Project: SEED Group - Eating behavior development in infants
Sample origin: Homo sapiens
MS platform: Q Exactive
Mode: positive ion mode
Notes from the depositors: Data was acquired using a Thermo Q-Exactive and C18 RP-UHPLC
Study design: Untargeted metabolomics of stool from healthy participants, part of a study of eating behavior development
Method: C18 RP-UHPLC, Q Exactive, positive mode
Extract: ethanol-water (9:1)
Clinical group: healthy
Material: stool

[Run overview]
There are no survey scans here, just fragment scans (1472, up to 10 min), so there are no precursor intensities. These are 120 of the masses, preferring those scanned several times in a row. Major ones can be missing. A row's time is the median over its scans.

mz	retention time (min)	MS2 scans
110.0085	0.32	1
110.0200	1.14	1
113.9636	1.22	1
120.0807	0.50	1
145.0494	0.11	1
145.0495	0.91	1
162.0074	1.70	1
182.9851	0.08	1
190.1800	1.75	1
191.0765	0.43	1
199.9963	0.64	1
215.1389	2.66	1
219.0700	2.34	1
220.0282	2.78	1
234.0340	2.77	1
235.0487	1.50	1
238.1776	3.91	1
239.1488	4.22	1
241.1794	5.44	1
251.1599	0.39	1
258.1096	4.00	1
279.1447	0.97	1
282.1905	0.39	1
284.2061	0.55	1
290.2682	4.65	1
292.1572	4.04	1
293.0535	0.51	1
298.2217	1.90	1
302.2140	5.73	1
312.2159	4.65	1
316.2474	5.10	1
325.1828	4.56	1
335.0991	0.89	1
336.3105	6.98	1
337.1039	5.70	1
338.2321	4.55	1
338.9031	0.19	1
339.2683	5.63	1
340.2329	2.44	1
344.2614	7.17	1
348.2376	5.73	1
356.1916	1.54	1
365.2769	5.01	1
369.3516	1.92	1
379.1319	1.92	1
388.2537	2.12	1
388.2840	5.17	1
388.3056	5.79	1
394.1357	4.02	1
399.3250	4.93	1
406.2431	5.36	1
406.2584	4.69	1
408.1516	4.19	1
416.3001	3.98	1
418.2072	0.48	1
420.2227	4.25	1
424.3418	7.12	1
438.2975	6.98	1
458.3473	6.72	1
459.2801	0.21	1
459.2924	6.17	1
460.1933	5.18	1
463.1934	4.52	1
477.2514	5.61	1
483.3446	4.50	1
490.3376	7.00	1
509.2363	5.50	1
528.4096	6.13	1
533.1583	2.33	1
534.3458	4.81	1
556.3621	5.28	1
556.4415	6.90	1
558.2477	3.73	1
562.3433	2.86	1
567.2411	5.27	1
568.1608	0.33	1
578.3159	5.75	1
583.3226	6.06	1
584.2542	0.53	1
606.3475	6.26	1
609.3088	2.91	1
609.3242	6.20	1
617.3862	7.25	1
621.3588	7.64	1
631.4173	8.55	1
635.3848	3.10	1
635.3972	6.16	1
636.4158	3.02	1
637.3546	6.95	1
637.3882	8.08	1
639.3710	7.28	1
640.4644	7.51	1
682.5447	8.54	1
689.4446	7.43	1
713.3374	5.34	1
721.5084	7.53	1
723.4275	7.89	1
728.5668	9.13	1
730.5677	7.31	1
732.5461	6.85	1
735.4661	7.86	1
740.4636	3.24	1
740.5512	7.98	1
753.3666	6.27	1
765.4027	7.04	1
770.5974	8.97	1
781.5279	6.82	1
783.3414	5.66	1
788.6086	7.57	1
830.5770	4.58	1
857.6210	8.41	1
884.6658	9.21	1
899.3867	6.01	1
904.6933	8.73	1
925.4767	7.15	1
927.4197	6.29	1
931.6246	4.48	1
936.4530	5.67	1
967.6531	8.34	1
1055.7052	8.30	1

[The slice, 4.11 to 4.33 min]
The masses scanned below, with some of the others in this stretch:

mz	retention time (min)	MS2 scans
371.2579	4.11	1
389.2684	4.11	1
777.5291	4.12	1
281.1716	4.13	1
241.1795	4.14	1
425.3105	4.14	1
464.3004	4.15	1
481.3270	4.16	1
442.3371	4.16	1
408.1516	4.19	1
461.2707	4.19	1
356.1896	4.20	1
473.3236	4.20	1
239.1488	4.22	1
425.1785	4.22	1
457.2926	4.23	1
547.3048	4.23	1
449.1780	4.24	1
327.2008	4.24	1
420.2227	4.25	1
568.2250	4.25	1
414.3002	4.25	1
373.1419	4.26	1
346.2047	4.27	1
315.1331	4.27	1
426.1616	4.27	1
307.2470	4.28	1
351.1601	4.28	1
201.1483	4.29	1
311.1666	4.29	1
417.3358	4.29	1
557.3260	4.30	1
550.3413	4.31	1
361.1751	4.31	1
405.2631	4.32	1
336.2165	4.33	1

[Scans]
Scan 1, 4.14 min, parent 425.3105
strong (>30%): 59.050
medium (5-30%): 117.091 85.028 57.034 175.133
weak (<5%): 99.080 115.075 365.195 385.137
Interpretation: Neutral formula C21H44O8 ([M+H]+); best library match PPG (7), SMILES CC(O)COC(C)COC(C)COC(C)COC(C)COC(C)COC(C)CO.
Peak formulas, by exact mass:
- 175.133: C9H19O3+
- 117.091: C6H13O2+
- 115.075: C6H11O2+
- 99.080: C6H11O+
- 59.050: C3H7O+
- 57.034: C3H5O+

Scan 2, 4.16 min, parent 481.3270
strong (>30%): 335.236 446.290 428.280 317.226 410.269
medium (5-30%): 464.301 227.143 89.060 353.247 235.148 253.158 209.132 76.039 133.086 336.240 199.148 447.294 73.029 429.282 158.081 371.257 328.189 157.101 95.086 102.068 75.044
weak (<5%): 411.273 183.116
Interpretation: Tentatively 7-oxo-glycodeoxycholate, CC(CCC(=O)NCC(=O)O)C1CCC2C3C(=O)CC4CC(O)CCC4(C)C3CC(O)C12C (C26H41NO6, [M+NH4]+).
Structure candidates for C26H41NO6 [M+NH4]+, most likely first:
- 7-oxo-glycodeoxycholate, CC(CCC(=O)NCC(=O)O)C1CCC2C3C(=O)CC4CC(O)CCC4(C)C3CC(O)C12C (0.60)
- not listed (0.40)
Peak formulas, by exact mass:
- 464.301: C26H42NO6+ (NH3 lost)
- 446.290: C26H40NO5+ (H2O + NH3 lost)
- 428.280: C26H38NO4+ (2 H2O + NH3 lost)
- 410.269: C26H36NO3+
- 371.257: C24H35O3+
- 353.247: C24H33O2+
- 335.236: C24H31O+
- 317.226: C24H29+
- 253.158: C18H21O+
- 235.148: C18H19+
- 227.143: C16H19O+
- 209.132: C16H17+
- 199.148: C15H19+
- 183.116: C14H15+
- 158.081: C7H12NO3+
- 157.101: C12H13+
- 95.086: C7H11+
- 76.039: C2H6NO2+
- 75.044: C3H7O2+
- 73.029: C3H5O2+

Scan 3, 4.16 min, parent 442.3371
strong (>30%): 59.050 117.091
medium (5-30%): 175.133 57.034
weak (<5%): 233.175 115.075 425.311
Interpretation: Comes out with scan 1, and together they fit one molecule, C21H44O8, as [M+H]+ there and [M+NH4]+ here. Likely PPG (7), CC(O)COC(C)COC(C)COC(C)COC(C)COC(C)COC(C)CO (C21H44O8, [M+NH4]+).
Structure candidates for C21H44O8 [M+NH4]+, most likely first:
- PPG (7), CC(O)COC(C)COC(C)COC(C)COC(C)COC(C)COC(C)CO (0.86)
- CC(O)COCC(C)OCC(C)OCC(C)OCC(C)OCC(C)OCC(C)O (0.03)
- not listed (0.11)
Peak formulas, by exact mass:
- 233.175: C12H25O4+
- 175.133: C9H19O3+
- 117.091: C6H13O2+
- 59.050: C3H7O+
- 57.034: C3H5O+

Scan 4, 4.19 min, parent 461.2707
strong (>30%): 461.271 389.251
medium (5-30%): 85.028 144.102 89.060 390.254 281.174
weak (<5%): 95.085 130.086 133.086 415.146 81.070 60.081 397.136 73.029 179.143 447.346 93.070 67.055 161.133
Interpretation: C21H42NaO9+; most likely C21H42O9 as [M+Na]+. No structure assigned. A better scan would help confirm this.
Structure candidates for C21H42O9 [M+Na]+, most likely first:
- CCCCCCOCCOCCOCCOCCOCCOCCOCCC(=O)O (0.31)
- CC(O)COC(C)COC(C)COC(C)COC(C)COC(C)COCCC(=O)O (0.14)
- not listed (0.55)
Peak formulas, by exact mass:
- 461.271: C21H42NaO9+ precursor
- 389.251: C18H38NaO7+ (C3H4O2 lost)
- 95.085: C7H11+
- 89.060: C4H9O2+
- 85.028: C4H5O2+
- 81.070: C6H9+

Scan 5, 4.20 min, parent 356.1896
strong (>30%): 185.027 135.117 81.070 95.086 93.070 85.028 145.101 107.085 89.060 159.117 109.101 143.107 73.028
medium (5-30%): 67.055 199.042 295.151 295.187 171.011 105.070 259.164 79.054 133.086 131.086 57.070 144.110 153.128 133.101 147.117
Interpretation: Ranked ion formulas (unconfirmed): C18H30NO4S+ 0.20. Fragments with one fitting formula: 159.117 C12H15+, 153.128 C10H17O+, 147.117 C11H15+, 145.101 C11H13+, 143.107 C8H15O2+, 135.117 C10H15+, 131.086 C10H11+, 109.101 C8H13+, 107.085 C8H11+, 105.070 C8H9+, 95.086 C7H11+, 93.070 C7H9+, 89.060 C4H9O2+, 85.028 C4H5O2+, 81.070 C6H9+, 79.054 C6H7+, 73.028 C3H5O2+, 67.055 C5H7+, 57.070 C4H9+.

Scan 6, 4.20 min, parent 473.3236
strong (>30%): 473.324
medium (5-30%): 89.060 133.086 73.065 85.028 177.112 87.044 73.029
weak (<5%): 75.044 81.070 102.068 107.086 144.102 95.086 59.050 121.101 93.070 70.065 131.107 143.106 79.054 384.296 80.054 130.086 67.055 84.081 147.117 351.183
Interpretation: C27H46NaO5+; most likely C27H46O5 as [M+Na]+. No structure assigned. A better scan would help confirm this.
Peak formulas, by exact mass:
- 473.324: C27H46NaO5+ precursor
- 147.117: C11H15+
- 143.106: C8H15O2+
- 131.107: C7H15O2+
- 121.101: C9H13+
- 107.086: C8H11+
- 95.086: C7H11+
- 93.070: C7H9+
- 87.044: C4H7O2+
- 85.028: C4H5O2+
- 81.070: C6H9+
- 79.054: C6H7+
- 75.044: C3H7O2+
- 73.065: C4H9O+
- 73.029: C3H5O2+
- 67.055: C5H7+
- 59.050: C3H7O+

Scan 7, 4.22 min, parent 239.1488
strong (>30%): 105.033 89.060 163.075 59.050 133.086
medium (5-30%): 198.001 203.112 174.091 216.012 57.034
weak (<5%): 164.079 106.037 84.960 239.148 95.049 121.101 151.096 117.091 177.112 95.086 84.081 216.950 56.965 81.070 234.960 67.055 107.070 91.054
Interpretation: Tentatively pentaethylene glycol, OCCOCCOCCOCCOCCO (C10H22O6, [M+H]+).
Structure candidates for C10H22O6 [M+H]+, most likely first:
- pentaethylene glycol, OCCOCCOCCOCCOCCO (0.52)
- not listed (0.48)
Peak formulas, by exact mass:
- 239.148: C10H23O6+ precursor
- 105.033: C7H5O+
- 89.060: C4H9O2+
- 59.050: C3H7O+
- 57.034: C3H5O+

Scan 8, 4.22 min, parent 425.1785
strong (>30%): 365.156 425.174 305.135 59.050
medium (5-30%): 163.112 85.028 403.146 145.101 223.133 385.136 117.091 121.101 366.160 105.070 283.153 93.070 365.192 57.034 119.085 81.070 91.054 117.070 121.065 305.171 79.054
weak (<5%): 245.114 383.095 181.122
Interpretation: Ranked ion formulas (unconfirmed): C19H30NaO9+ 0.16. Losses from the precursor: C2H4O2 to 365.156. Fragments with one fitting formula: 163.112 C11H15O+, 145.101 C11H13+, 121.101 C9H13+, 121.065 C8H9O+, 119.085 C9H11+, 117.091 C6H13O2+, 117.070 C9H9+, 105.070 C8H9+, 93.070 C7H9+, 91.054 C7H7+, 85.028 C4H5O2+, 81.070 C6H9+, 79.054 C6H7+, 59.050 C3H7O+, 57.034 C3H5O+.

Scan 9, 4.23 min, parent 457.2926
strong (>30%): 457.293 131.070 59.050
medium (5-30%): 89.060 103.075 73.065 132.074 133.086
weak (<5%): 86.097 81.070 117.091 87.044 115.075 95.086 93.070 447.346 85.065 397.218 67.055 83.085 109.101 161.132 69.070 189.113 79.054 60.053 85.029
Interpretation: Ranked ion formulas (unconfirmed): C28H41O5+ 0.17. Fragments with one fitting formula: 131.070 C6H11O3+, 117.091 C6H13O2+, 115.075 C6H11O2+, 103.075 C5H11O2+, 95.086 C7H11+, 89.060 C4H9O2+, 87.044 C4H7O2+, 86.097 C5H12N+, 81.070 C6H9+, 73.065 C4H9O+, 59.050 C3H7O+.

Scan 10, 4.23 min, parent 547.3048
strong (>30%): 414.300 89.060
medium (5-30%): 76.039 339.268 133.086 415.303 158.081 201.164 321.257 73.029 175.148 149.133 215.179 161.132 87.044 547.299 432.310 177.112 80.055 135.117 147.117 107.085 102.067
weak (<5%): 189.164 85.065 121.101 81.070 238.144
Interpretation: The ion is C26H47N2O8S+.
Peak formulas, by exact mass:
- 547.299: C26H47N2O8S+ precursor
- 339.268: C24H35O+
- 215.179: C16H23+
- 201.164: C15H21+
- 189.164: C14H21+
- 177.112: C8H17O4+
- 175.148: C13H19+
- 161.132: C12H17+
- 158.081: C7H12NO3+
- 149.133: C11H17+
- 147.117: C11H15+
- 135.117: C10H15+
- 121.101: C9H13+
- 107.085: C8H11+
- 89.060: C4H9O2+
- 87.044: C4H7O2+
- 85.065: C5H9O+
- 81.070: C6H9+
- 76.039: C2H6NO2+
- 73.029: C3H5O2+

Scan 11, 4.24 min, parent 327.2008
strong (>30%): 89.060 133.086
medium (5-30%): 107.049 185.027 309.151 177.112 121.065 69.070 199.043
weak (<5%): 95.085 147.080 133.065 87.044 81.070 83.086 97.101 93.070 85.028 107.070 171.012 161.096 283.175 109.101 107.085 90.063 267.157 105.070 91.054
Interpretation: Likely heptaethylene glycol, OCCOCCOCCOCCOCCOCCOCCO (C14H30O8, [M+H]+).
Structure candidates for C14H30O8 [M+H]+, most likely first:
- heptaethylene glycol, OCCOCCOCCOCCOCCOCCOCCO (0.82)
- not listed (0.18)
Peak formulas, by exact mass:
- 177.112: C8H17O4+ (*CCOCCOCCOCCO)
- 147.080: C10H11O+
- 121.065: C8H9O+
- 107.049: C7H7O+
- 95.085: C7H11+
- 89.060: C4H9O2+ (*CCOCCO)
- 69.070: C5H9+

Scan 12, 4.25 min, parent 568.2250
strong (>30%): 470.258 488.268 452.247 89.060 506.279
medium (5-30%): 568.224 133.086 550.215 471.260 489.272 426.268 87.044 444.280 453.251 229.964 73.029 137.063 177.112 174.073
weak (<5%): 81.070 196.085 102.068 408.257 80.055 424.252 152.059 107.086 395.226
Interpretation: Losses from the precursor: H2O to 550.215, SO3 to 488.268. Fragments with one fitting formula: 89.060 C4H9O2+, 87.044 C4H7O2+, 73.029 C3H5O2+.

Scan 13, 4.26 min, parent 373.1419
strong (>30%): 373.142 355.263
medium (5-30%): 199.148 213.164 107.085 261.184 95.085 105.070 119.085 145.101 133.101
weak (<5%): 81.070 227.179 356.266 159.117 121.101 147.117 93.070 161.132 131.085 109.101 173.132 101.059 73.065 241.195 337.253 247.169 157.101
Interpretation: Fragments with one fitting formula: 159.117 C12H15+, 147.117 C11H15+, 145.101 C11H13+, 121.101 C9H13+, 119.085 C9H11+, 107.085 C8H11+, 105.070 C8H9+, 95.085 C7H11+, 81.070 C6H9+.

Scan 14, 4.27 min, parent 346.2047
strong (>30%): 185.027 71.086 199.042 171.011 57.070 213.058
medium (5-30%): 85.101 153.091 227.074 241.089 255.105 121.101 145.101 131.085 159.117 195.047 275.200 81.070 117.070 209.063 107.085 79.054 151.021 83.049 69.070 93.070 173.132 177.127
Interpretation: Ion formula probably C17H32NO4S+.
Peak formulas, by exact mass:
- 185.027: C8H9O3S+
- 177.127: C12H17O+
- 173.132: C13H17+
- 171.011: C7H7O3S+
- 159.117: C12H15+
- 153.091: C9H13O2+
- 151.021: C8H7OS+
- 145.101: C11H13+
- 131.085: C10H11+
- 121.101: C9H13+
- 117.070: C9H9+
- 107.085: C8H11+
- 93.070: C7H9+
- 85.101: C6H13+
- 83.049: C5H7O+
- 81.070: C6H9+
- 79.054: C6H7+
- 71.086: C5H11+
- 69.070: C5H9+
- 57.070: C4H9+

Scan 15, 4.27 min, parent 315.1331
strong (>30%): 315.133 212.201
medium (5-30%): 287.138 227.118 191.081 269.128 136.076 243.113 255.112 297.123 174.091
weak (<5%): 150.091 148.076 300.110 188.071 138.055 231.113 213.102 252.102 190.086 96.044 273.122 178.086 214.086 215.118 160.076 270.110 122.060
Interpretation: Ion formula probably C17H19N2O4+.
Peak formulas, by exact mass:
- 315.133: C17H19N2O4+ precursor
- 300.110: C16H16N2O4+•
- 297.123: C17H17N2O3+ (H2O lost)
- 287.138: C16H19N2O3+ (CO lost)
- 273.122: C15H17N2O3+ (C2H2O lost)
- 269.128: C16H17N2O2+ (CH2O2 lost)
- 255.112: C15H15N2O2+ (C2H4O2 lost)
- 252.102: C16H14NO2+ (CH5NO2 lost)
- 243.113: C14H15N2O2+ (C3H4O2 lost)
- 231.113: C13H15N2O2+ (C4H4O2 lost)
- 227.118: C14H15N2O+ (C3H4O3 lost)
- 215.118: C13H15N2O+
- 214.086: C13H12NO2+
- 213.102: C13H13N2O+
- 191.081: C10H11N2O2+
- 190.086: C11H12NO2+
- 188.071: C11H10NO2+
- 178.086: C10H12NO2+
- 174.091: C11H12NO+
- 160.076: C10H10NO+
- 150.091: C9H12NO+
- 148.076: C9H10NO+
- 138.055: C7H8NO2+
- 136.076: C8H10NO+
- 122.060: C7H8NO+
- 96.044: C5H6NO+

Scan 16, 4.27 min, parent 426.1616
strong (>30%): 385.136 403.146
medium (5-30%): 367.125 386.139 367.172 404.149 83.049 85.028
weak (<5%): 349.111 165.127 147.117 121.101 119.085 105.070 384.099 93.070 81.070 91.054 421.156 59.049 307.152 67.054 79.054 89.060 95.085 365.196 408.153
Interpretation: Fragments with one fitting formula: 85.028 C4H5O2+, 83.049 C5H7O+.

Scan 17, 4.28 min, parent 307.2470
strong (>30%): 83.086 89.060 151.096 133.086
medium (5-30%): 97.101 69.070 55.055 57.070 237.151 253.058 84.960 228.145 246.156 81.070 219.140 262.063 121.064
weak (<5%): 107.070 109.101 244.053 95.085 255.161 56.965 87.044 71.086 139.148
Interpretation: C16H35O5+; most likely C16H34O5 as [M+H]+. No structure assigned.
Structure candidates for C16H34O5 [M+H]+, most likely first:
- 10-[2-[2-(2-hydroxyethoxy)ethoxy]ethoxy]decan-1-ol, OCCCCCCCCCCOCCOCCOCCO (in silico) (0.13)
- not listed (0.87)
Peak formulas, by exact mass:
- 151.096: C6H15O4+
- 121.064: C8H9O+
- 109.101: C8H13+
- 107.070: C4H11O3+
- 97.101: C7H13+
- 89.060: C4H9O2+
- 83.086: C6H11+
- 81.070: C6H9+
- 69.070: C5H9+
- 57.070: C4H9+
- 55.055: C4H7+

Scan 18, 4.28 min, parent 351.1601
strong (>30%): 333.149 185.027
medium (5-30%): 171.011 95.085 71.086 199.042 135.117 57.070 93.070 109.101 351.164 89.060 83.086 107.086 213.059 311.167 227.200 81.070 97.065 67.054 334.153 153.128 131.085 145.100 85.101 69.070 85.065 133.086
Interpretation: Ion formula probably C17H28NaO4S+. This ion alone may not settle the call.
Peak formulas, by exact mass:
- 333.149: C17H26NaO3S+ (H2O lost)
- 311.167: C17H27O3S+ (HNaO lost)
- 227.200: C14H27O2+
- 213.059: C10H13O3S+
- 199.042: C9H11O3S+
- 185.027: C8H9O3S+
- 171.011: C7H7O3S+
- 153.128: C10H17O+
- 145.100: C11H13+
- 135.117: C10H15+
- 131.085: C10H11+
- 109.101: C8H13+
- 107.086: C8H11+
- 97.065: C6H9O+
- 95.085: C7H11+
- 93.070: C7H9+
- 85.101: C6H13+
- 85.065: C5H9O+
- 83.086: C6H11+
- 81.070: C6H9+
- 71.086: C5H11+
- 69.070: C5H9+
- 67.054: C5H7+
- 57.070: C4H9+

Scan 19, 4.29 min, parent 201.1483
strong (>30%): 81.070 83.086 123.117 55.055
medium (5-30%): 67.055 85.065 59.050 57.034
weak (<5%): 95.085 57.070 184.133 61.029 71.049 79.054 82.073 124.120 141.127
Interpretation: C11H21O3+; most likely C11H20O3 as [M+H]+. No structure assigned.
Peak formulas, by exact mass:
- 123.117: C9H15+ (C2H6O3 lost)
- 95.085: C7H11+
- 85.065: C5H9O+
- 83.086: C6H11+
- 81.070: C6H9+
- 67.055: C5H7+
- 61.029: C2H5O2+
- 59.050: C3H7O+
- 57.070: C4H9+
- 57.034: C3H5O+
- 55.055: C4H7+

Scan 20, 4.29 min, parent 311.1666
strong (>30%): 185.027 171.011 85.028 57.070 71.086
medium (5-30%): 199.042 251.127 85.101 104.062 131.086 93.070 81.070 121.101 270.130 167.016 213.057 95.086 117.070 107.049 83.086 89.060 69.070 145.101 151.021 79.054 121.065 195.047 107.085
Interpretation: Ranked ion formulas (unconfirmed): C17H27O3S+ 0.68. If C17H27O3S+: peaks explained: 213.057 C10H13O3S+, 199.042 C9H11O3S+, 195.047 C10H11O2S+, 185.027 C8H9O3S+, 171.011 C7H7O3S+, 167.016 C8H7O2S+, 151.021 C8H7OS+, 145.101 C11H13+, 131.086 C10H11+, 121.101 C9H13+, 121.065 C8H9O+, 117.070 C9H9+, 107.085 C8H11+, 107.049 C7H7O+, 95.086 C7H11+, 93.070 C7H9+, 85.101 C6H13+, 85.028 C4H5O2+, 83.086 C6H11+, 81.070 C6H9+, 79.054 C6H7+, 71.086 C5H11+, 69.070 C5H9+, 57.070 C4H9+.

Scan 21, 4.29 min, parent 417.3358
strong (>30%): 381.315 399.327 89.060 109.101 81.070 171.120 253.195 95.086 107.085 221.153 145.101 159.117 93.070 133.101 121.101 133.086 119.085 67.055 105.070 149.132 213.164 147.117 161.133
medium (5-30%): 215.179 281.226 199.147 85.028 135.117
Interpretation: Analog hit: 22R-hydroxycholesterol (LMST01010086) | CC(C)CCC(O)C(C)C1CCC2C3CC=C4CC(O)CCC4(C)C3CCC12C | [M+H-H2O]+ | delta +31.9898 | +O2. (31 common, 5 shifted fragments) Ion formula C27H45O3+. The link is tentative.
Peak formulas, by exact mass:
- 399.327: C27H43O2+ (H2O lost)
- 221.153: C14H21O2+
- 215.179: C16H23+
- 213.164: C16H21+
- 199.147: C15H19+
- 161.133: C12H17+
- 159.117: C12H15+
- 149.132: C11H17+
- 147.117: C11H15+
- 145.101: C11H13+
- 135.117: C10H15+
- 121.101: C9H13+
- 119.085: C9H11+
- 109.101: C8H13+
- 107.085: C8H11+
- 105.070: C8H9+
- 95.086: C7H11+
- 93.070: C7H9+
- 81.070: C6H9+
- 67.055: C5H7+

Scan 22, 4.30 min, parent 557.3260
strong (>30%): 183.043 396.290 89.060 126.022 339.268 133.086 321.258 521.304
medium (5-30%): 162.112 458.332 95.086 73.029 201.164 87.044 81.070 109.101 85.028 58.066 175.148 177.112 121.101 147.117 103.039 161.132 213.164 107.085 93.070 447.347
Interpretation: C28H49N2O7S+; most likely C28H48N2O7S as [M+H]+. No structure assigned.
Peak formulas, by exact mass:
- 521.304: C28H45N2O5S+ (2 H2O lost)
- 396.290: C26H38NO2+
- 339.268: C24H35O+
- 321.258: C16H37N2O2S+
- 213.164: C16H21+
- 201.164: C15H21+
- 175.148: C13H19+
- 162.112: C7H16NO3+
- 161.132: C12H17+
- 147.117: C11H15+
- 126.022: C2H8NO3S+
- 121.101: C9H13+
- 109.101: C8H13+
- 107.085: C8H11+
- 103.039: C4H7O3+
- 95.086: C7H11+
- 93.070: C7H9+
- 87.044: C4H7O2+
- 85.028: C4H5O2+
- 81.070: C6H9+
- 73.029: C3H5O2+
- 58.066: C3H8N+

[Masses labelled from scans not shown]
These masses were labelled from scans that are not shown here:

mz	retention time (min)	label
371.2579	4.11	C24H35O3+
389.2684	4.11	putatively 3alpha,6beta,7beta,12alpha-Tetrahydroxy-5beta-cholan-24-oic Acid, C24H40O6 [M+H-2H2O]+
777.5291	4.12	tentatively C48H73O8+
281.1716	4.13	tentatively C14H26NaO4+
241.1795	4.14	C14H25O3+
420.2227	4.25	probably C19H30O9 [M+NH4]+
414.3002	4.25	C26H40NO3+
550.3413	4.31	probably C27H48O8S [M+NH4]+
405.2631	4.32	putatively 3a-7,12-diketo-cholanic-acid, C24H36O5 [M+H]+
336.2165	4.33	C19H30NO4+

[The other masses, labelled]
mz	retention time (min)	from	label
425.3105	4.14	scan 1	putatively PPG (7), C21H44O8 [M+H]+, usually a lab contaminant
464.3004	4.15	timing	probably [M+H]+ of the molecule that gives 481.3270 (tentatively 7-oxo-glycodeoxycholate)
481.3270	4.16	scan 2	tentatively 7-oxo-glycodeoxycholate, C26H41NO6 [M+NH4]+
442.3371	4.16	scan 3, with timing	probably [M+NH4]+ of the molecule that gives 425.3105 (putatively PPG (7)), usually a lab contaminant
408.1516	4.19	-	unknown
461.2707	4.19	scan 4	probably C21H42O9 [M+Na]+
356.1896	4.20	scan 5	unknown
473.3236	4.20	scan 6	probably C27H46O5 [M+Na]+
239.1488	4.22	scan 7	tentatively pentaethylene glycol, C10H22O6 [M+H]+, usually a lab contaminant
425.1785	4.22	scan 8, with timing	probably [M+Na]+ of the molecule that gives 420.2227 (C19H30O9)
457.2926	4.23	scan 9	unknown
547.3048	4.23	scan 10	C26H47N2O8S+
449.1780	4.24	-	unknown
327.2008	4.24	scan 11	likely heptaethylene glycol, C14H30O8 [M+H]+, usually a lab contaminant
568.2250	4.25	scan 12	unknown
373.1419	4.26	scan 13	unknown
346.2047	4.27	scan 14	tentatively C17H32NO4S+
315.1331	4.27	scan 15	tentatively C17H19N2O4+
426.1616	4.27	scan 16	unknown
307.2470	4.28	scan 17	probably C16H34O5 [M+H]+
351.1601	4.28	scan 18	tentatively C17H28NaO4S+
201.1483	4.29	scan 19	probably C11H20O3 [M+H]+
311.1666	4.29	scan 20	unknown
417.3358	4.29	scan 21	C27H45O3+
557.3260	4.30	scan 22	probably C28H48N2O7S [M+H]+
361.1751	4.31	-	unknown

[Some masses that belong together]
- At 4.14 min, 2 masses probably come from one molecule, putatively PPG (7) (C21H44O8), usually a lab contaminant: 425.3105 [M+H]+ and 442.3371 [M+NH4]+.
- At 4.16 min, 2 masses probably come from one molecule, tentatively 7-oxo-glycodeoxycholate (C26H41NO6): 481.3270 [M+NH4]+ and 464.3004 [M+H]+.
- At 4.25 min, 2 masses probably come from one molecule, C19H30O9: 420.2227 [M+NH4]+ and 425.1785 [M+Na]+.